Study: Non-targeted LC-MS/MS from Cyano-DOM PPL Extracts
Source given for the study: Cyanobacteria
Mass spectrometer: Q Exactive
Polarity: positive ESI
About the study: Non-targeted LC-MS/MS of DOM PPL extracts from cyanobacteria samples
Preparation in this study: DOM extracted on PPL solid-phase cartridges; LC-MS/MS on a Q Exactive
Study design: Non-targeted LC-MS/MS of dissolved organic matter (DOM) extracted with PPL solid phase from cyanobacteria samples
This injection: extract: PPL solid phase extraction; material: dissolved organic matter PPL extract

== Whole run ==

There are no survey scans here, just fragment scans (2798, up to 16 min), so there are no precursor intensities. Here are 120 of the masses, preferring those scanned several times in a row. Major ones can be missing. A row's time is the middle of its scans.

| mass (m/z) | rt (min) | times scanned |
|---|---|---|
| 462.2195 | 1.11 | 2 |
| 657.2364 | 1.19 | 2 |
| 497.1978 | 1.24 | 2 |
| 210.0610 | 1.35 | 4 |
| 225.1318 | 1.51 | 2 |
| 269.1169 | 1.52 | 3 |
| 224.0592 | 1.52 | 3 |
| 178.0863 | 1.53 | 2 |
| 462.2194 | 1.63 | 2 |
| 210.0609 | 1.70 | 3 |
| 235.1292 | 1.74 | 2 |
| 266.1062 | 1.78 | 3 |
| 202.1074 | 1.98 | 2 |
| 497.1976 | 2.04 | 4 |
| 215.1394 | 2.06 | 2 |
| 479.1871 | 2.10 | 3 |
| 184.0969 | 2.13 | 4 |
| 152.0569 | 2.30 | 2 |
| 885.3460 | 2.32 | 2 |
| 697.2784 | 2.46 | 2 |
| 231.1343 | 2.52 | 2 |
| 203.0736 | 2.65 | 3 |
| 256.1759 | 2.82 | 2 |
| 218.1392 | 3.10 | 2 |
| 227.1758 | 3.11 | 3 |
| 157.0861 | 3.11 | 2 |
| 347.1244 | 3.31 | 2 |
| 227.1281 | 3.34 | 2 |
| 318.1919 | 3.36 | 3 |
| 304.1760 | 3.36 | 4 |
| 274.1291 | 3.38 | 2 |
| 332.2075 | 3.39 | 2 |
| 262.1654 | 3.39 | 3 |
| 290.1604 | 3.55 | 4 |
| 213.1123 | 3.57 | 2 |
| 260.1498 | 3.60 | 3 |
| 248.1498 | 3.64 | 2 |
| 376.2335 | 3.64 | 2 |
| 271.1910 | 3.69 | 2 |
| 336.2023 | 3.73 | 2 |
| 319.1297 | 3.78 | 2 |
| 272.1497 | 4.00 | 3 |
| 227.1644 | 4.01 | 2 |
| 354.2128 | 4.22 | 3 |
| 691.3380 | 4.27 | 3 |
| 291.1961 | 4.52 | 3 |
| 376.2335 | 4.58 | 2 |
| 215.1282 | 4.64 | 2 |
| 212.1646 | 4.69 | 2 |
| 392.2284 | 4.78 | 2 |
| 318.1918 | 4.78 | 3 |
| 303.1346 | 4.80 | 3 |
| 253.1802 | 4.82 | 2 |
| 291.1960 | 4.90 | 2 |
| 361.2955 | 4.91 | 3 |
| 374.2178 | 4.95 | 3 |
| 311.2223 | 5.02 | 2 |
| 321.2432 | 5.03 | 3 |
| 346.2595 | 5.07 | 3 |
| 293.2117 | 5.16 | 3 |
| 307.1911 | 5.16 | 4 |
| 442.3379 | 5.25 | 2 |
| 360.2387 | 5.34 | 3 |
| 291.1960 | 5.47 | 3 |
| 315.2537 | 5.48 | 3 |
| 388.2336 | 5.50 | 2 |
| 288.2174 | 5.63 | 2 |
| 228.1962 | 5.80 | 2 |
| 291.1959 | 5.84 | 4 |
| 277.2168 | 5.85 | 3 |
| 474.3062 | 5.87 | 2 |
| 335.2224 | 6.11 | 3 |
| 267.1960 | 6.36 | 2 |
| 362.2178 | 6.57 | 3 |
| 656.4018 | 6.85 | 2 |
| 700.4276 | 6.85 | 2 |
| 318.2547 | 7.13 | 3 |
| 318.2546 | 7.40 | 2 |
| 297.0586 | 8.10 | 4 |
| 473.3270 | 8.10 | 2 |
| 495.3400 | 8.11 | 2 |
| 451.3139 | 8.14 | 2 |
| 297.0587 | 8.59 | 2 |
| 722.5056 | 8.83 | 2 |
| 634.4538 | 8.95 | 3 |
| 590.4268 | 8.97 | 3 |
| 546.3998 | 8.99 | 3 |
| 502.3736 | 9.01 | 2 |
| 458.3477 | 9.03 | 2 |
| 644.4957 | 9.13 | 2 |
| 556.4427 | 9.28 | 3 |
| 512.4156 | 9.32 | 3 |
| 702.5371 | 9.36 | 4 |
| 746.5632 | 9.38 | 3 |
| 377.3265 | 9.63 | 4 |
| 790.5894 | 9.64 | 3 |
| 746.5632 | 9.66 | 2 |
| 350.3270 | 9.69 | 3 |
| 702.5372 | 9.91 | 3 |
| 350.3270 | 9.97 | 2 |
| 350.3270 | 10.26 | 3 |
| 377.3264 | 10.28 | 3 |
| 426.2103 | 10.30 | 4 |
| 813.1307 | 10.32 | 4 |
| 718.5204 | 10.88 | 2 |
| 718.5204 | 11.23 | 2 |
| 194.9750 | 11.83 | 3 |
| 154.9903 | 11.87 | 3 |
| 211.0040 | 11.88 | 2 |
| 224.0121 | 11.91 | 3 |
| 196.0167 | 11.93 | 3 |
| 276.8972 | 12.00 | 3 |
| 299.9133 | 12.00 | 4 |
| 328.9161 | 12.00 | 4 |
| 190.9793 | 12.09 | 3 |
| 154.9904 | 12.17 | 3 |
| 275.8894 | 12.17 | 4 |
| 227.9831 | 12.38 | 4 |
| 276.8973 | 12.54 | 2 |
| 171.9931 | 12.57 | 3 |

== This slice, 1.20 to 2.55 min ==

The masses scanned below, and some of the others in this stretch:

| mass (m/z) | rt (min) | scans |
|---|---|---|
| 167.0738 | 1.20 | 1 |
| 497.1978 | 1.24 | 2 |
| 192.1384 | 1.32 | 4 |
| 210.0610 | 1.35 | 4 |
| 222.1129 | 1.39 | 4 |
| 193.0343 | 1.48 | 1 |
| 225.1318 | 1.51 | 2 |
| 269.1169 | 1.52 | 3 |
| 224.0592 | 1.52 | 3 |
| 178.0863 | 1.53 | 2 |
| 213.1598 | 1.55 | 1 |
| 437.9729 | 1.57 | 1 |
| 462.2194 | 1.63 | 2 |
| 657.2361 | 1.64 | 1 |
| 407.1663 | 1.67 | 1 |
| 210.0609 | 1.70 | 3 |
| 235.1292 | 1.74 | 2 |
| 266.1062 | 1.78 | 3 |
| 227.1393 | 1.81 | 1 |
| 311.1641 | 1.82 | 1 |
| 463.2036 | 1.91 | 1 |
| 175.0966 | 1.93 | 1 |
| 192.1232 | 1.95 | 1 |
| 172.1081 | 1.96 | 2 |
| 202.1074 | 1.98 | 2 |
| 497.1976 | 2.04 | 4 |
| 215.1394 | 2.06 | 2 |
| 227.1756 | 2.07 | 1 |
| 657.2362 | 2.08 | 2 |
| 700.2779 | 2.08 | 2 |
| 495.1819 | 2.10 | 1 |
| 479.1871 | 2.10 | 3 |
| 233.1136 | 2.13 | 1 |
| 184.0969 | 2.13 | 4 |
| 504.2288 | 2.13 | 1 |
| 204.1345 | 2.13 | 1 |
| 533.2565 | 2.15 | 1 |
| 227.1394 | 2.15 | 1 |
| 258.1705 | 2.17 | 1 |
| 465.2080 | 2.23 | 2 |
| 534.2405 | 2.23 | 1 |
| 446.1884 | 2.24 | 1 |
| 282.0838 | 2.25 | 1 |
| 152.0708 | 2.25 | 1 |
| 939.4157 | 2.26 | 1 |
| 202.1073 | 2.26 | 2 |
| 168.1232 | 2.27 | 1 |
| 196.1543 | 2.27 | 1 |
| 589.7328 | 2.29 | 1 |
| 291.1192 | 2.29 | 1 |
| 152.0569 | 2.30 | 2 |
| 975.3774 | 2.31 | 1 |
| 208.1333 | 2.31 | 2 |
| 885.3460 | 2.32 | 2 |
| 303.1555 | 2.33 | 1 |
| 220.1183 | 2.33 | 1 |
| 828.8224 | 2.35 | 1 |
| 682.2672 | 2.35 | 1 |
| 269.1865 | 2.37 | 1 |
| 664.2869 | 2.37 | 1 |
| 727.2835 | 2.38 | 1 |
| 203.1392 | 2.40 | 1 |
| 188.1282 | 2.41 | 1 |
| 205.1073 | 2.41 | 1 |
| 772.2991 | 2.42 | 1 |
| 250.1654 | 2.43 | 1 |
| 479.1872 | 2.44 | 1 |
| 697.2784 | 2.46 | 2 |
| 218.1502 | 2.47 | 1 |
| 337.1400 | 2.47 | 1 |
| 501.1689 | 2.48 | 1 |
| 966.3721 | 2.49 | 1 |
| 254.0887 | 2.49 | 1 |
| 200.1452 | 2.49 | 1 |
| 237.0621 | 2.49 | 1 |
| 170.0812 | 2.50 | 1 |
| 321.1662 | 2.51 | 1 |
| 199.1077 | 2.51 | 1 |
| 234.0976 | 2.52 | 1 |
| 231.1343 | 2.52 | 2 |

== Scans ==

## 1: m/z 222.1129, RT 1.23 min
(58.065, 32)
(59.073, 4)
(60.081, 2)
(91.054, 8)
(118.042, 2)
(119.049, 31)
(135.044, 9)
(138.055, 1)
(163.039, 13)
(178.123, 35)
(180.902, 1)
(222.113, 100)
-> The ion is C12H16NO3+. (p = 1.00).
Structure candidates for C12H16NO3 [M]+, most likely first:
- C[N+](C)(C)CC(=O)c1ccc(C(=O)O)cc1 (in silico), p=9%
- C[N+](C)(C)C(C(=O)O)C(=O)c1ccccc1 (in silico), p=7%
- none of these, p=84%
Fragment ions:
- 222.113: C12H16NO3+ precursor
- 178.123: C11H16NO+ (loss of CO2)
- 163.039: C9H7O3+ (loss of C3H9N)
- 135.044: C8H7O2+ (loss of C4H9NO)
- 119.049: C8H7O+
- 91.054: C7H7+
- 60.081: C3H10N+
- 58.065: C3H8N+

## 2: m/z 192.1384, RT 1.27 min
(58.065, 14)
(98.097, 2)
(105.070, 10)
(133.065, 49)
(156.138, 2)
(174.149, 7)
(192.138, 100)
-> The ion is C12H18NO+. (p = 0.91).
Fragment ions:
- 192.138: C12H18NO+ precursor
- 133.065: C9H9O+ (loss of C3H9N)
- 105.070: C8H9+ (loss of C4H9NO)
- 98.097: C6H12N+ (loss of C6H6O)
- 58.065: C3H8N+

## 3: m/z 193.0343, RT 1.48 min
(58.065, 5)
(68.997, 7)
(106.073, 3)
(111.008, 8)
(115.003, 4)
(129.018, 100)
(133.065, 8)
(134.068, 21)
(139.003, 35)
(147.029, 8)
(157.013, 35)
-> Neutral formula C6H8O7 ([M+H]+); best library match Citric acid, SMILES O=C(O)CC(O)(CC(=O)O)C(=O)O. Belongs to Organic acids and derivatives > Carboxylic acids and derivatives.
Fragment ions:
- 157.013: C6H5O5+ (loss of 2 H2O)
- 147.029: C5H7O5+ (loss of CH2O2)
- 129.018: C5H5O4+ (loss of CH2O2 + H2O)
- 115.003: C4H3O4+ (loss of C2H6O3)
- 111.008: C5H3O3+
- 68.997: C3HO2+

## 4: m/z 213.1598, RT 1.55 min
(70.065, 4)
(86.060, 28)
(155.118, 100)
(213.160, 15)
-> C11H21N2O2+; most likely C11H20N2O2 as [M+H]+. No structure assigned. (p = 0.93).
Structure candidates for C11H20N2O2 [M+H]+, most likely first:
- N-ethyl-N-methyl-2-(2-oxopropyl)pyrrolidine-1-carboxamide, CCN(C)C(=O)N1CCCC1CC(C)=O, p=15%
- N-methyl-3-[2-(2-oxopropyl)pyrrolidin-1-yl]propanamide, CNC(=O)CCN1CCCC1CC(C)=O, p=4%
- none of these, p=81%
Fragment ions:
- 213.160: C11H21N2O2+ precursor
- 155.118: C8H15N2O+ (loss of C3H6O)
- 86.060: C4H8NO+
- 70.065: C4H8N+

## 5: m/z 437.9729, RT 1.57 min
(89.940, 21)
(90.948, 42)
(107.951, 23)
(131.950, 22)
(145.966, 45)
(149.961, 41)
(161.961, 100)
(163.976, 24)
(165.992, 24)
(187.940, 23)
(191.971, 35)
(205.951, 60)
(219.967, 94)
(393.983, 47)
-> Reads as inorganic or metal-containing ion. (p = 0.80)

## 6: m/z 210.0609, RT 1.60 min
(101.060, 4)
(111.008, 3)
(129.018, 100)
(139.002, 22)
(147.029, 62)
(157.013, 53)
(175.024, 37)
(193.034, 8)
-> Level 2: Citric acid | C6H8O7 | [M+NH4]+ | O=C(O)CC(O)(CC(=O)O)C(=O)O. Compound class: Carboxylic acids and derivatives.
Fragment ions:
- 193.034: C6H9O7+ (loss of NH3)
- 175.024: C6H7O6+ (loss of H2O + NH3)
- 157.013: C6H5O5+ (loss of 2 H2O + NH3)
- 147.029: C5H7O5+ (loss of CH5NO2)
- 129.018: C5H5O4+
- 111.008: C5H3O3+

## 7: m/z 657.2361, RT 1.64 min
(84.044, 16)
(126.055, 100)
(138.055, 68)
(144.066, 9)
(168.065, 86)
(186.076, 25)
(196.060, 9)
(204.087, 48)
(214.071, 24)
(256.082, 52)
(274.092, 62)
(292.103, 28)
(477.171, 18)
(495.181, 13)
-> The ion is C25H41N2O18+. (p = 1.00). Class: Organooxygen compounds.
Fragment ions:
- 495.181: C19H31N2O13+
- 477.171: C19H29N2O12+
- 292.103: C11H18NO8+
- 274.092: C11H16NO7+
- 256.082: C11H14NO6+
- 214.071: C9H12NO5+
- 204.087: C8H14NO5+
- 196.060: C9H10NO4+
- 186.076: C8H12NO4+
- 168.065: C8H10NO3+
- 144.066: C6H10NO3+
- 138.055: C7H8NO2+
- 126.055: C6H8NO2+
- 84.044: C4H6NO+

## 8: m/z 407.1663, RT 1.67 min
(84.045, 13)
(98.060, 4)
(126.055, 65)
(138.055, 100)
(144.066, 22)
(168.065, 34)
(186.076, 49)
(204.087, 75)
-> The ion is C16H27N2O10+. (p = 1.00). Class: Organooxygen compounds.
Fragment ions:
- 204.087: C8H14NO5+
- 186.076: C8H12NO4+
- 168.065: C8H10NO3+
- 144.066: C6H10NO3+
- 138.055: C7H8NO2+
- 126.055: C6H8NO2+
- 98.060: C5H8NO+
- 84.045: C4H6NO+

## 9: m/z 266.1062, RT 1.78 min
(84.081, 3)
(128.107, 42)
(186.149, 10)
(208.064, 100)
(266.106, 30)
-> C10H20NO5S+; most likely C10H19NO5S as [M+H]+. No structure assigned. (p = 0.96).
Fragment ions:
- 266.106: C10H20NO5S+ precursor
- 208.064: C7H14NO4S+ (loss of C3H6O)
- 186.149: C10H20NO2+ (loss of SO3)
- 128.107: C7H14NO+

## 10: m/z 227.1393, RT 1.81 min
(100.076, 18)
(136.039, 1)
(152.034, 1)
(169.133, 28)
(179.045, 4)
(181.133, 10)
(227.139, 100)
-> C11H19N2O3+; most likely C11H18N2O3 as [M+H]+. No structure assigned. (p = 0.73).
Fragment ions:
- 227.139: C11H19N2O3+ precursor
- 181.133: C10H17N2O+ (loss of CH2O2)
- 169.133: C9H17N2O+ (loss of C2H2O2)
- 100.076: C5H10NO+

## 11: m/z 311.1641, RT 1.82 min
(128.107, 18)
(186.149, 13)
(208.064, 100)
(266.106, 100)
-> Neutral losses: C2H7N to 266.106. Fragments with one fitting formula: 128.107 C7H14NO+. Formula candidates: C14H24N4O2P+ 0.40.

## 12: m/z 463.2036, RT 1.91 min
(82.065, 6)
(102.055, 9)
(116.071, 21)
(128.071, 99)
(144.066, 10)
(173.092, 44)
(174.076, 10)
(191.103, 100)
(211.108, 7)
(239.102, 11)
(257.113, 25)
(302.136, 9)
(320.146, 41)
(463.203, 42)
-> C18H31N4O10+; most likely C18H30N4O10 as [M+H]+. No structure assigned. (p = 0.97).
Structure candidates for C18H30N4O10 [M+H]+, most likely first:
- CC(O)C(=O)NC(C)C(=O)NC(CCC(=O)NC(CCCC(N)C(=O)O)C(=O)O)C(=O)O (in silico), p=22%
- none of these, p=78%
Fragment ions:
- 463.203: C18H31N4O10+ precursor
- 320.146: C12H22N3O7+
- 302.136: C12H20N3O6+
- 257.113: C11H17N2O5+
- 239.102: C11H15N2O4+
- 211.108: C10H15N2O3+
- 191.103: C7H15N2O4+
- 174.076: C7H12NO4+
- 173.092: C7H13N2O3+
- 144.066: C6H10NO3+
- 128.071: C6H10NO2+
- 116.071: C5H10NO2+
- 102.055: C4H8NO2+
- 82.065: C5H8N+

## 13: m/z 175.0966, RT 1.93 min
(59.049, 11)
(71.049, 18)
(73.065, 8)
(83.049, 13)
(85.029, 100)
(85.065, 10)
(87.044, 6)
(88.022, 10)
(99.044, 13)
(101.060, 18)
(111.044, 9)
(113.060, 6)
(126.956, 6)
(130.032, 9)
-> The ion is C8H15O4+. (p = 1.00).
Fragment ions:
- 113.060: C6H9O2+ (loss of C2H6O2)
- 111.044: C6H7O2+
- 101.060: C5H9O2+ (loss of C3H6O2)
- 99.044: C5H7O2+ (loss of C3H8O2)
- 87.044: C4H7O2+ (loss of C4H8O2)
- 85.065: C5H9O+ (loss of C3H6O3)
- 85.029: C4H5O2+ (loss of C4H10O2)
- 83.049: C5H7O+ (loss of C3H8O3)
- 73.065: C4H9O+
- 71.049: C4H7O+
- 59.049: C3H7O+

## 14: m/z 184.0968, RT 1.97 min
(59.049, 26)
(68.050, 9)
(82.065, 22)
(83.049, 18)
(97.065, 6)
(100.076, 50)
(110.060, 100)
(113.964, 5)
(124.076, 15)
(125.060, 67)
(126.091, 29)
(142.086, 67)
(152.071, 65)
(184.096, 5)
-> The ion is C9H14NO3+. May be an in-source fragment. (p = 0.99).
Fragment ions:
- 184.096: C9H14NO3+ precursor
- 152.071: C8H10NO2+ (loss of CH4O)
- 142.086: C7H12NO2+ (loss of C2H2O)
- 126.091: C7H12NO+ (loss of C2H2O2)
- 125.060: C7H9O2+ (loss of C2H5NO)
- 124.076: C7H10NO+ (loss of C2H4O2)
- 110.060: C6H8NO+ (loss of C3H6O2)
- 100.076: C5H10NO+ (loss of C4H4O2)
- 97.065: C6H9O+ (loss of C3H5NO2)
- 83.049: C5H7O+
- 82.065: C5H8N+
- 68.050: C4H6N+
- 59.049: C3H7O+

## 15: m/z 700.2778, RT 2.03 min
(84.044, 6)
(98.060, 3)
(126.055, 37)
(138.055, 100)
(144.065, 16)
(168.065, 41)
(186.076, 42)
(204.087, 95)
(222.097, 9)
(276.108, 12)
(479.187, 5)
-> C27H46N3O18+; most likely C27H45N3O18 as [M+H]+. No structure assigned. (p = 0.99). Class: Organooxygen compounds.
Structure candidates for C27H45N3O18 [M+H]+, most likely first:
- CC(=O)NC1C(O)OC(CO)C(OC2OC(CO)C(OC3OC(CO)C(O)C(O)C3NC(C)=O)C(OC(C)C(=O)O)C2NC(C)=O)C1O, p=47%
- none of these, p=53%
Fragment ions:
- 479.187: C19H31N2O12+
- 276.108: C11H18NO7+
- 222.097: C8H16NO6+
- 204.087: C8H14NO5+
- 186.076: C8H12NO4+
- 168.065: C8H10NO3+
- 144.065: C6H10NO3+
- 138.055: C7H8NO2+
- 126.055: C6H8NO2+
- 84.044: C4H6NO+

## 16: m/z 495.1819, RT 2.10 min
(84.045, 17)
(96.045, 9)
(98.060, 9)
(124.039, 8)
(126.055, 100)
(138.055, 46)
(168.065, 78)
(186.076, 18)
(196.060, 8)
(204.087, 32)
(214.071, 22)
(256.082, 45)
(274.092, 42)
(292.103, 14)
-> The ion is C19H31N2O13+. (p = 0.99). Class: Organooxygen compounds.
Fragment ions:
- 292.103: C11H18NO8+
- 274.092: C11H16NO7+
- 256.082: C11H14NO6+
- 214.071: C9H12NO5+
- 204.087: C8H14NO5+
- 196.060: C9H10NO4+
- 186.076: C8H12NO4+
- 168.065: C8H10NO3+
- 138.055: C7H8NO2+
- 126.055: C6H8NO2+
- 124.039: C6H6NO2+
- 98.060: C5H8NO+
- 96.045: C5H6NO+
- 84.045: C4H6NO+

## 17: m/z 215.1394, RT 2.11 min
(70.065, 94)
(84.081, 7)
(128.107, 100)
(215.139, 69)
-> C10H19N2O3+; most likely C10H18N2O3 as [M+H]+. No structure assigned. (p = 0.91). Class: Carboxylic acids and derivatives.
Fragment ions:
- 215.139: C10H19N2O3+ precursor
- 128.107: C7H14NO+ (loss of C3H5NO2)
- 84.081: C5H10N+
- 70.065: C4H8N+

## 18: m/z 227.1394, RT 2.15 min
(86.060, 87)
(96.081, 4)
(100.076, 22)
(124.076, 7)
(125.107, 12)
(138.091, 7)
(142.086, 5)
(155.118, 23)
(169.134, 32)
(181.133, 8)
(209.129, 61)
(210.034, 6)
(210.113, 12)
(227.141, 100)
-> The ion is C11H19N2O3+. (p = 0.99).
Fragment ions:
- 227.141: C11H19N2O3+ precursor
- 210.113: C11H16NO3+ (loss of NH3)
- 209.129: C11H17N2O2+ (loss of H2O)
- 181.133: C10H17N2O+ (loss of CH2O2)
- 169.134: C9H17N2O+ (loss of C2H2O2)
- 155.118: C8H15N2O+ (loss of C3H4O2)
- 142.086: C7H12NO2+ (loss of C4H7NO)
- 138.091: C8H12NO+ (loss of C3H7NO2)
- 125.107: C7H13N2+
- 124.076: C7H10NO+
- 100.076: C5H10NO+
- 96.081: C6H10N+
- 86.060: C4H8NO+

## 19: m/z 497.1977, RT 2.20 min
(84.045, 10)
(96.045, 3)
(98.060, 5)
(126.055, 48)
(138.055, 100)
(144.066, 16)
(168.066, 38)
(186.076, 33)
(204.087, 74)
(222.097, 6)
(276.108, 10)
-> (NAG)(NAM)-None, C19H32N2O13, [M+H]+, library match (level 2). SMILES CC(=O)NC1C(OC2C(CO)OC(O)C(NC(C)=O)C2OC(C)C(=O)O)OC(CO)C(O)C1O. (Organooxygen compounds).
Fragment ions:
- 276.108: C11H18NO7+ (*C1C(CO)OC(O)C(NC(C)=O)C1OC(C)C(=O)O)
- 204.087: C8H14NO5+ HexNAc oxonium
- 186.076: C8H12NO4+
- 168.066: C8H10NO3+
- 144.066: C6H10NO3+
- 138.055: C7H8NO2+
- 126.055: C6H8NO2+
- 98.060: C5H8NO+
- 84.045: C4H6NO+

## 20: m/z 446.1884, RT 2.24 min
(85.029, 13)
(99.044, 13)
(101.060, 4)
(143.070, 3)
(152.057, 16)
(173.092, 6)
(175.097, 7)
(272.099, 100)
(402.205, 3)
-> Fragments with one fitting formula: 173.092 C7H13N2O3+, 99.044 C5H7O2+, 85.029 C4H5O2+. Formula candidates: C17H28N5O9+ 0.24.

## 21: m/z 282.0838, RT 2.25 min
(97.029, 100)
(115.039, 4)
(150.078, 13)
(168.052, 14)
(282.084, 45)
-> C10H12N5O5+; most likely C10H11N5O5 as [M+H]+. No structure assigned. (p = 0.89).
Structure candidates, most likely first:
- Nc1nc2c(nc3n2C2OC(CO3)C(O)C2O)c(=O)[nH]1 as [M+H]+, p=17%
- 8-hydroxyguanosine, Nc1nc2c([nH]c(=O)n2C2OC(CO)C(O)C2O)c(=O)[nH]1 as [M+H-H2O]+, p=14%
- none of these, p=69%
Fragment ions:
- 282.084: C10H12N5O5+ precursor
- 168.052: C5H6N5O2+
- 150.078: C6H8N5+
- 115.039: C5H7O3+
- 97.029: C5H5O2+

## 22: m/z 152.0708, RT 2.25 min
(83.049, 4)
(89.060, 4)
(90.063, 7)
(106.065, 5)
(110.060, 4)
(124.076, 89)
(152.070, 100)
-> The ion is C8H10NO2+. (p = 1.00). Class: Pyridines and derivatives.
Fragment ions:
- 152.070: C8H10NO2+ precursor
- 124.076: C7H10NO+ (loss of CO)
- 110.060: C6H8NO+ (loss of C2H2O)
- 106.065: C7H8N+ (loss of CH2O2)
- 83.049: C5H7O+ (loss of C3H3NO)

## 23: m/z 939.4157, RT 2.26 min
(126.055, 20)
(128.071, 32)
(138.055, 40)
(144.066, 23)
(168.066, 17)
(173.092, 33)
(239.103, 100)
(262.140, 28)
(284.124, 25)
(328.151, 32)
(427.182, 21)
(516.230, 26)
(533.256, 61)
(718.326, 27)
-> [M+H]+ of C37H62N8O20: (NAG)(NAM)-AqmA, CC(=O)NC1C(OC2C(CO)OC(O)C(NC(C)=O)C2OC(C)C(=O)NC(C)C(=O)NC(CCC(=O)NC(CCCC(N)C(=O)O)C(=O)NC(C)C(=O)O)C(N)=O)OC(CO)C(O)C1O, or an isomer much like it. (p = 0.93). Class: Carboxylic acids and derivatives.
Structure candidates for C37H62N8O20 [M+H]+, most likely first:
- (NAG)(NAM)-AqmA, CC(=O)NC1C(OC2C(CO)OC(O)C(NC(C)=O)C2OC(C)C(=O)NC(C)C(=O)NC(CCC(=O)NC(CCCC(N)C(=O)O)C(=O)NC(C)C(=O)O)C(N)=O)OC(CO)C(O)C1O, p=11%
- none of these, p=89%
Fragment ions:
- 239.103: C11H15N2O4+
- 173.092: C7H13N2O3+
- 168.066: C8H10NO3+
- 144.066: C6H10NO3+
- 138.055: C7H8NO2+
- 128.071: C6H10NO2+
- 126.055: C6H8NO2+

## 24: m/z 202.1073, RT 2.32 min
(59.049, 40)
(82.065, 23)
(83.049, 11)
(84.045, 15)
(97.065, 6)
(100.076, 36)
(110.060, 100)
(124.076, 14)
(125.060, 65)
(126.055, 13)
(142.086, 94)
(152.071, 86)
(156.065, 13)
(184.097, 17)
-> The ion is C9H16NO4+. (p = 0.93).
Fragment ions:
- 184.097: C9H14NO3+ (loss of H2O)
- 156.065: C7H10NO3+ (loss of C2H6O)
- 152.071: C8H10NO2+
- 142.086: C7H12NO2+ (loss of C2H4O2)
- 126.055: C6H8NO2+ (loss of C3H8O2)
- 125.060: C7H9O2+ (loss of C2H7NO2)
- 124.076: C7H10NO+ (loss of C2H6O3)
- 110.060: C6H8NO+ (loss of C3H8O3)
- 100.076: C5H10NO+
- 97.065: C6H9O+
- 84.045: C4H6NO+
- 83.049: C5H7O+
- 82.065: C5H8N+
- 59.049: C3H7O+

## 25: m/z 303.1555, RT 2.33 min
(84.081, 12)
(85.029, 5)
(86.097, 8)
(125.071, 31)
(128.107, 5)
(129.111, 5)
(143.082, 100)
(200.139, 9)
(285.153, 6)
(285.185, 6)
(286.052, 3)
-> Ion formula probably C13H23N2O6+. (p = 0.60). Class: Carboxylic acids and derivatives.
Fragment ions:
- 143.082: C6H11N2O2+
- 128.107: C7H14NO+
- 125.071: C6H9N2O+
- 86.097: C5H12N+
- 85.029: C4H5O2+
- 84.081: C5H10N+

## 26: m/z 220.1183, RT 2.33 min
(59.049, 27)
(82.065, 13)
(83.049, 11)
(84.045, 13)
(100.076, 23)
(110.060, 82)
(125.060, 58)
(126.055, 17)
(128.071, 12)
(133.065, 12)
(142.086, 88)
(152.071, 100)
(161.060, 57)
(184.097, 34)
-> C9H18NO5+; most likely C9H17NO5 as [M+H]+. No structure assigned. (p = 1.00). Class: Organooxygen compounds.
Structure candidates for C9H17NO5 [M+H]+, most likely first:
- N-(2,4-dihydroxy-5-methoxy-6-methyloxan-3-yl)acetamide, COC1C(C)OC(O)C(NC(C)=O)C1O, p=25%
- COC1C(O)OC(C)C(NC(C)=O)C1O, p=8%
- none of these, p=67%
Fragment ions:
- 184.097: C9H14NO3+ (loss of 2 H2O)
- 152.071: C8H10NO2+
- 142.086: C7H12NO2+ (loss of C2H6O3)
- 128.071: C6H10NO2+ (loss of C3H8O3)
- 126.055: C6H8NO2+
- 125.060: C7H9O2+
- 110.060: C6H8NO+
- 100.076: C5H10NO+
- 84.045: C4H6NO+
- 83.049: C5H7O+
- 82.065: C5H8N+
- 59.049: C3H7O+

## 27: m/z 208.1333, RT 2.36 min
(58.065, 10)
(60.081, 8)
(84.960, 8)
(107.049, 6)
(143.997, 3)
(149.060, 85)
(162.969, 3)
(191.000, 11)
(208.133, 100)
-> The ion is C12H18NO2+. (p = 1.00).
Fragment ions:
- 208.133: C12H18NO2+ precursor
- 149.060: C9H9O2+ (loss of C3H9N)
- 107.049: C7H7O+
- 60.081: C3H10N+
- 58.065: C3H8N+

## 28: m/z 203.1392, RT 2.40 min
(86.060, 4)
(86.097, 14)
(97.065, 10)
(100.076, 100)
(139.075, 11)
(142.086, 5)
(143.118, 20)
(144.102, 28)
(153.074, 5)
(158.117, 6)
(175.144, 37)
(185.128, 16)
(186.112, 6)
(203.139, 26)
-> C9H19N2O3+; most likely C9H18N2O3 as [M+H]+. No structure assigned. (p = 0.77).
Fragment ions:
- 203.139: C9H19N2O3+ precursor
- 186.112: C9H16NO3+ (loss of NH3)
- 185.128: C9H17N2O2+ (loss of H2O)
- 175.144: C8H19N2O2+ (loss of CO)
- 158.117: C8H16NO2+ (loss of CH3NO)
- 144.102: C7H14NO2+ (loss of C2H5NO)
- 143.118: C7H15N2O+ (loss of C2H4O2)
- 142.086: C7H12NO2+ (loss of C2H7NO)
- 139.075: C8H11O2+
- 100.076: C5H10NO+
- 97.065: C6H9O+
- 86.097: C5H12N+
- 86.060: C4H8NO+

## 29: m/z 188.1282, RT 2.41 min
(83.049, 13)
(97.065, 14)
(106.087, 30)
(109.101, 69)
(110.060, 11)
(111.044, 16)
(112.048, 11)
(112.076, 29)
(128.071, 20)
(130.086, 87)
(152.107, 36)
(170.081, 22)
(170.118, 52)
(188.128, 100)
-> C9H18NO3+; most likely C9H17NO3 as [M+H]+. No structure assigned. (p = 0.72).
Structure candidates for C9H17NO3 [M+H]+, most likely first:
- CC(=O)CC(C)NCCCC(=O)O, p=20%
- 8-amino-7-oxononanoic acid, CC(N)C(=O)CCCCCC(=O)O, p=7%
- none of these, p=73%
Fragment ions:
- 188.128: C9H18NO3+ precursor
- 170.118: C9H16NO2+ (loss of H2O)
- 152.107: C9H14NO+ (loss of 2 H2O)
- 130.086: C6H12NO2+ (loss of C3H6O)
- 128.071: C6H10NO2+ (loss of C3H8O)
- 112.076: C6H10NO+ (loss of C3H8O2)
- 111.044: C6H7O2+
- 110.060: C6H8NO+
- 109.101: C8H13+ (loss of CH5NO3)
- 106.087: C4H12NO2+ (loss of C5H6O)
- 97.065: C6H9O+ (loss of C3H9NO2)
- 83.049: C5H7O+

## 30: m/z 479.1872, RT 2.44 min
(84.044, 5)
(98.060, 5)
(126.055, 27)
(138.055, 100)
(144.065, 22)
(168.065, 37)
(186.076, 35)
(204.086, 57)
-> The ion is C19H31N2O12+. (p = 1.00). Class: Organooxygen compounds.
Fragment ions:
- 204.086: C8H14NO5+
- 186.076: C8H12NO4+
- 168.065: C8H10NO3+
- 144.065: C6H10NO3+
- 138.055: C7H8NO2+
- 126.055: C6H8NO2+
- 98.060: C5H8NO+
- 84.044: C4H6NO+

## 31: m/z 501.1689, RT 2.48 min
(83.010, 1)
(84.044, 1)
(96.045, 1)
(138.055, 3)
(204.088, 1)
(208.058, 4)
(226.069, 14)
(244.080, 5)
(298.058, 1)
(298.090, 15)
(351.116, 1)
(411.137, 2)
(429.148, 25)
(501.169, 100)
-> Likely (NAG)(anNAM)-None, CC(=O)NC1C(OC2C3COC(O3)C(NC(C)=O)C2OC(C)C(=O)O)OC(CO)C(O)C1O (C19H30N2O12, [M+Na]+). (p = 0.77).
Structure candidates for C19H30N2O12 [M+Na]+, most likely first:
- (NAG)(anNAM)-None, CC(=O)NC1C(OC2C3COC(O3)C(NC(C)=O)C2OC(C)C(=O)O)OC(CO)C(O)C1O, p=77%
- none of these, p=23%
Fragment ions:
- 501.169: C19H30N2NaO12+ precursor
- 429.148: C16H26N2NaO10+ (loss of C3H4O2)
- 411.137: C16H24N2NaO9+ (loss of C3H6O3)
- 351.116: C14H20N2NaO7+
- 298.090: C11H17NNaO7+
- 244.080: C8H15NNaO6+
- 226.069: C8H13NNaO5+
- 208.058: C8H11NNaO4+
- 138.055: C7H8NO2+
- 83.010: C2H4NaO2+

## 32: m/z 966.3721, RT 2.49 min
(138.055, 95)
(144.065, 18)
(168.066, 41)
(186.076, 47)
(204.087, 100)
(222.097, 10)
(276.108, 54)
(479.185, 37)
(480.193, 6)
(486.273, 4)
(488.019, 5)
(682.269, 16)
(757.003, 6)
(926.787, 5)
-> Fragments with one fitting formula: 168.066 C8H10NO3+, 144.065 C6H10NO3+, 138.055 C7H8NO2+.

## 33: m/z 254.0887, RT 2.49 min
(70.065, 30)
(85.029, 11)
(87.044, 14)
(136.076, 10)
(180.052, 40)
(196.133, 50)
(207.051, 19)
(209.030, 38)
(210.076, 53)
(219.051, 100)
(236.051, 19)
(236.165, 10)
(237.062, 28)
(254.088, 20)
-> C9H12N5O4+; most likely C9H11N5O4 as [M+H]+. No structure assigned. (p = 0.74).
Fragment ions:
- 254.088: C9H12N5O4+ precursor
- 237.062: C9H9N4O4+ (loss of NH3)
- 219.051: C9H7N4O3+ (loss of H2O + NH3)
- 209.030: C7H5N4O4+ (loss of C2H7N)
- 207.051: C8H7N4O3+ (loss of CH5NO)
- 180.052: C6H6N5O2+ (loss of C3H6O2)
- 87.044: C4H7O2+
- 85.029: C4H5O2+
- 70.065: C4H8N+

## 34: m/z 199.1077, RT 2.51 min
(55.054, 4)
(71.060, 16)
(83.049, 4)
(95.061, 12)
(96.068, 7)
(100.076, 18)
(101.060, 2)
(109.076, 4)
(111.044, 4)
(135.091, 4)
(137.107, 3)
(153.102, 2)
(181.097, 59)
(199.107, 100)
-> Ion formula probably C9H15N2O3+. (p = 0.65).
Fragment ions:
- 199.107: C9H15N2O3+ precursor
- 181.097: C9H13N2O2+ (loss of H2O)
- 137.107: C8H13N2+ (loss of CH2O3)
- 135.091: C8H11N2+ (loss of CH2O2 + H2O)
- 111.044: C6H7O2+ (loss of C3H8N2O)
- 109.076: C6H9N2+ (loss of C3H6O3)
- 100.076: C5H10NO+ (loss of C4H5NO2)
- 95.061: C5H7N2+
- 83.049: C5H7O+
- 71.060: C3H7N2+
- 55.054: C4H7+

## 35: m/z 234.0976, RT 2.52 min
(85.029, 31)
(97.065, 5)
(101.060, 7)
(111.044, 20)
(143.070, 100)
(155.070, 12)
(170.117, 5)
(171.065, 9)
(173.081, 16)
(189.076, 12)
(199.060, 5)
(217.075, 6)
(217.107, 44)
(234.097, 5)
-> The ion is C9H16NO6+. (p = 0.98).
Fragment ions:
- 234.097: C9H16NO6+ precursor
- 199.060: C9H11O5+ (loss of H2O + NH3)
- 189.076: C8H13O5+ (loss of CH3NO)
- 173.081: C8H13O4+ (loss of CH3NO2)
- 171.065: C8H11O4+ (loss of CH5NO2)
- 155.070: C8H11O3+ (loss of CH5NO3)
- 143.070: C7H11O3+ (loss of C2H5NO3)
- 111.044: C6H7O2+
- 101.060: C5H9O2+
- 97.065: C6H9O+
- 85.029: C4H5O2+

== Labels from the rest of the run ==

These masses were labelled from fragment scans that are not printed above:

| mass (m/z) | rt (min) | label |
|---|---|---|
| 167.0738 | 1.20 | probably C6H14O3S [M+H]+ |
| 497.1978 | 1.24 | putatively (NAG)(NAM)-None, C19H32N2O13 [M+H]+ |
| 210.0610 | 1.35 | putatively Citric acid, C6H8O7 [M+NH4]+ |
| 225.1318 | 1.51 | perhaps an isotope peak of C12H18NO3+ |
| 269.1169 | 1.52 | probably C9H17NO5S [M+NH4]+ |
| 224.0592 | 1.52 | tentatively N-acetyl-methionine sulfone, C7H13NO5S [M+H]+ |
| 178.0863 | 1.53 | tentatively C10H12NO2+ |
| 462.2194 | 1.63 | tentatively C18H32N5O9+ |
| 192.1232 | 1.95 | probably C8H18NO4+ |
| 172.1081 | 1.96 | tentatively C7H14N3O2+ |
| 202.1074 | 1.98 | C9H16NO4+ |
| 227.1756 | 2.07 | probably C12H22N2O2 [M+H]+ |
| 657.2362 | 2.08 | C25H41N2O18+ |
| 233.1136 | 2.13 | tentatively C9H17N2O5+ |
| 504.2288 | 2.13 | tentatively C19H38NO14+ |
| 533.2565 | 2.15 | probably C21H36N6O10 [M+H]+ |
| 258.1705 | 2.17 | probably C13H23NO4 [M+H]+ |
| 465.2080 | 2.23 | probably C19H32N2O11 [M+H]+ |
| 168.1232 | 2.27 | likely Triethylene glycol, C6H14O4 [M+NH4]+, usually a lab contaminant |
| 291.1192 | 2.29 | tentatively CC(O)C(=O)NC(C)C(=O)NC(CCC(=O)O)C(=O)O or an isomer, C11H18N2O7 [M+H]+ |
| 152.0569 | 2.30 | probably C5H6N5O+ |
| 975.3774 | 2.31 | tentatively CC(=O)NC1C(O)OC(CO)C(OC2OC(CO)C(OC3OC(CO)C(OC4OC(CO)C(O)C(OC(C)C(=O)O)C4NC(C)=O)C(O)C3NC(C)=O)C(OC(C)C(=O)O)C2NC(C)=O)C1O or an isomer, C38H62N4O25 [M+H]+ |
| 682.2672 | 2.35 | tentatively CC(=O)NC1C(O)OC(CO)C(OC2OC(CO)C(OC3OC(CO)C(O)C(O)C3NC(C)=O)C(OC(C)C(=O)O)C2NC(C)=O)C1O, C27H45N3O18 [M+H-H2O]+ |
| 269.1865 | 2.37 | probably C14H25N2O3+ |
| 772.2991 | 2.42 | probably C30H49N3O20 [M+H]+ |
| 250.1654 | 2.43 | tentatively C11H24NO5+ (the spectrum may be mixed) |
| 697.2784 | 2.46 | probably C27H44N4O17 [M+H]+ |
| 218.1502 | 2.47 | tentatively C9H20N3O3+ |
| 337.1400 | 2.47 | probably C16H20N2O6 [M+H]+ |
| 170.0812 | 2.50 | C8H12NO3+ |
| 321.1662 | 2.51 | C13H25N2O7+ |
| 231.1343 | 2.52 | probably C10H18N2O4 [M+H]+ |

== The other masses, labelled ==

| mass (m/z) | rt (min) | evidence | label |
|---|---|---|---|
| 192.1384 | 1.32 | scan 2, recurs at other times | C12H18NO+ (perhaps background, or a peak's tail) |
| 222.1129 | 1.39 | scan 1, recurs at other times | C12H16NO3+ (perhaps background, or a peak's tail) |
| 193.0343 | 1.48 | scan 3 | putatively Citric acid, C6H8O7 [M+H]+ |
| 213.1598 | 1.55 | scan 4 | probably C11H20N2O2 [M+H]+ |
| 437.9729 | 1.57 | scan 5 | probably an inorganic or metal-containing ion |
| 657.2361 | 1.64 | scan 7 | C25H41N2O18+ |
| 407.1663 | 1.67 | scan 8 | C16H27N2O10+ |
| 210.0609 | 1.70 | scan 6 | putatively Citric acid, C6H8O7 [M+NH4]+ |
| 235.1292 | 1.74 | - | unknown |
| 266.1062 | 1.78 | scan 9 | probably C10H19NO5S [M+H]+ |
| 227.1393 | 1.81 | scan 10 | probably C11H18N2O3 [M+H]+ |
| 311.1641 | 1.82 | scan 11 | unknown |
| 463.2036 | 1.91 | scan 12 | probably C18H30N4O10 [M+H]+ |
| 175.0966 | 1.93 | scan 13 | C8H15O4+ |
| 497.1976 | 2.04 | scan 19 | putatively (NAG)(NAM)-None, C19H32N2O13 [M+H]+ |
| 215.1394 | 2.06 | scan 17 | probably C10H18N2O3 [M+H]+ |
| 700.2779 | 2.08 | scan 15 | probably C27H45N3O18 [M+H]+ |
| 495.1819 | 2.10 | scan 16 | C19H31N2O13+ |
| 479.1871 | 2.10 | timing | probably [M+H-H2O]+ of the molecule that gives 497.1976 (putatively (NAG)(NAM)-None) |
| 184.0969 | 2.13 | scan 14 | C9H14NO3+ |
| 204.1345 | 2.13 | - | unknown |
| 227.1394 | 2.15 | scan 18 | C11H19N2O3+ |
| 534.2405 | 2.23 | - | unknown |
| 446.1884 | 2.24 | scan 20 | unknown |
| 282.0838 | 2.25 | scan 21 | probably C10H11N5O5 [M+H]+ |
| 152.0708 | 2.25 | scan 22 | C8H10NO2+ |
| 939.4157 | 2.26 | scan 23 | (NAG)(NAM)-AqmA or an isomer, C37H62N8O20 [M+H]+ |
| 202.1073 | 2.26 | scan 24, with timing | probably [M+H-H2O]+ of the molecule that gives 220.1183 (C9H17NO5) |
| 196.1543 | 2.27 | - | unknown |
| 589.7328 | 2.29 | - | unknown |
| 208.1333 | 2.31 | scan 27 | C12H18NO2+ |
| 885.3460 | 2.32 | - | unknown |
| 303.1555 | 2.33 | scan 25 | tentatively C13H23N2O6+ |
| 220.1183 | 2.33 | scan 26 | probably C9H17NO5 [M+H]+ |
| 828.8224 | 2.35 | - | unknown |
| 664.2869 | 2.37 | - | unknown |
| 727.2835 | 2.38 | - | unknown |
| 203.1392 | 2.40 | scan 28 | probably C9H18N2O3 [M+H]+ |
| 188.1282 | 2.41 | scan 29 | probably C9H17NO3 [M+H]+ |
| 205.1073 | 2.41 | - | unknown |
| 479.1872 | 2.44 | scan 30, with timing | probably [M+H]+ of the molecule that gives 501.1689 (likely (NAG)(anNAM)-None) |
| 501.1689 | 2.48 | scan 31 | likely (NAG)(anNAM)-None, C19H30N2O12 [M+Na]+ |
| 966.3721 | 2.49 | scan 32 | unknown |
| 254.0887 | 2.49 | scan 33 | probably C9H11N5O4 [M+H]+ |
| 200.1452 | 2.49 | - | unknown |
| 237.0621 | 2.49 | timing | probably [M+H-NH3]+ of the molecule that gives 254.0887 (C9H11N5O4) |
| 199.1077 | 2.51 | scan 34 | tentatively C9H15N2O3+ |
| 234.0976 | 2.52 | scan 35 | C9H16NO6+ |

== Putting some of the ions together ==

- At 2.04 min, 2 masses probably come from one molecule, putatively (NAG)(NAM)-None (C19H32N2O13): 497.1976 [M+H]+ and 479.1871 [M+H-H2O]+.
- At 2.33 min, 2 masses probably come from one molecule, C9H17NO5: 220.1183 [M+H]+ and 202.1073 [M+H-H2O]+.
- At 2.48 min, 2 masses probably come from one molecule, likely (NAG)(anNAM)-None (C19H30N2O12): 501.1689 [M+Na]+ and 479.1872 [M+H]+.
- At 2.49 min, 2 masses probably come from one molecule, C9H11N5O4: 254.0887 [M+H]+ and 237.0621 [M+H-NH3]+.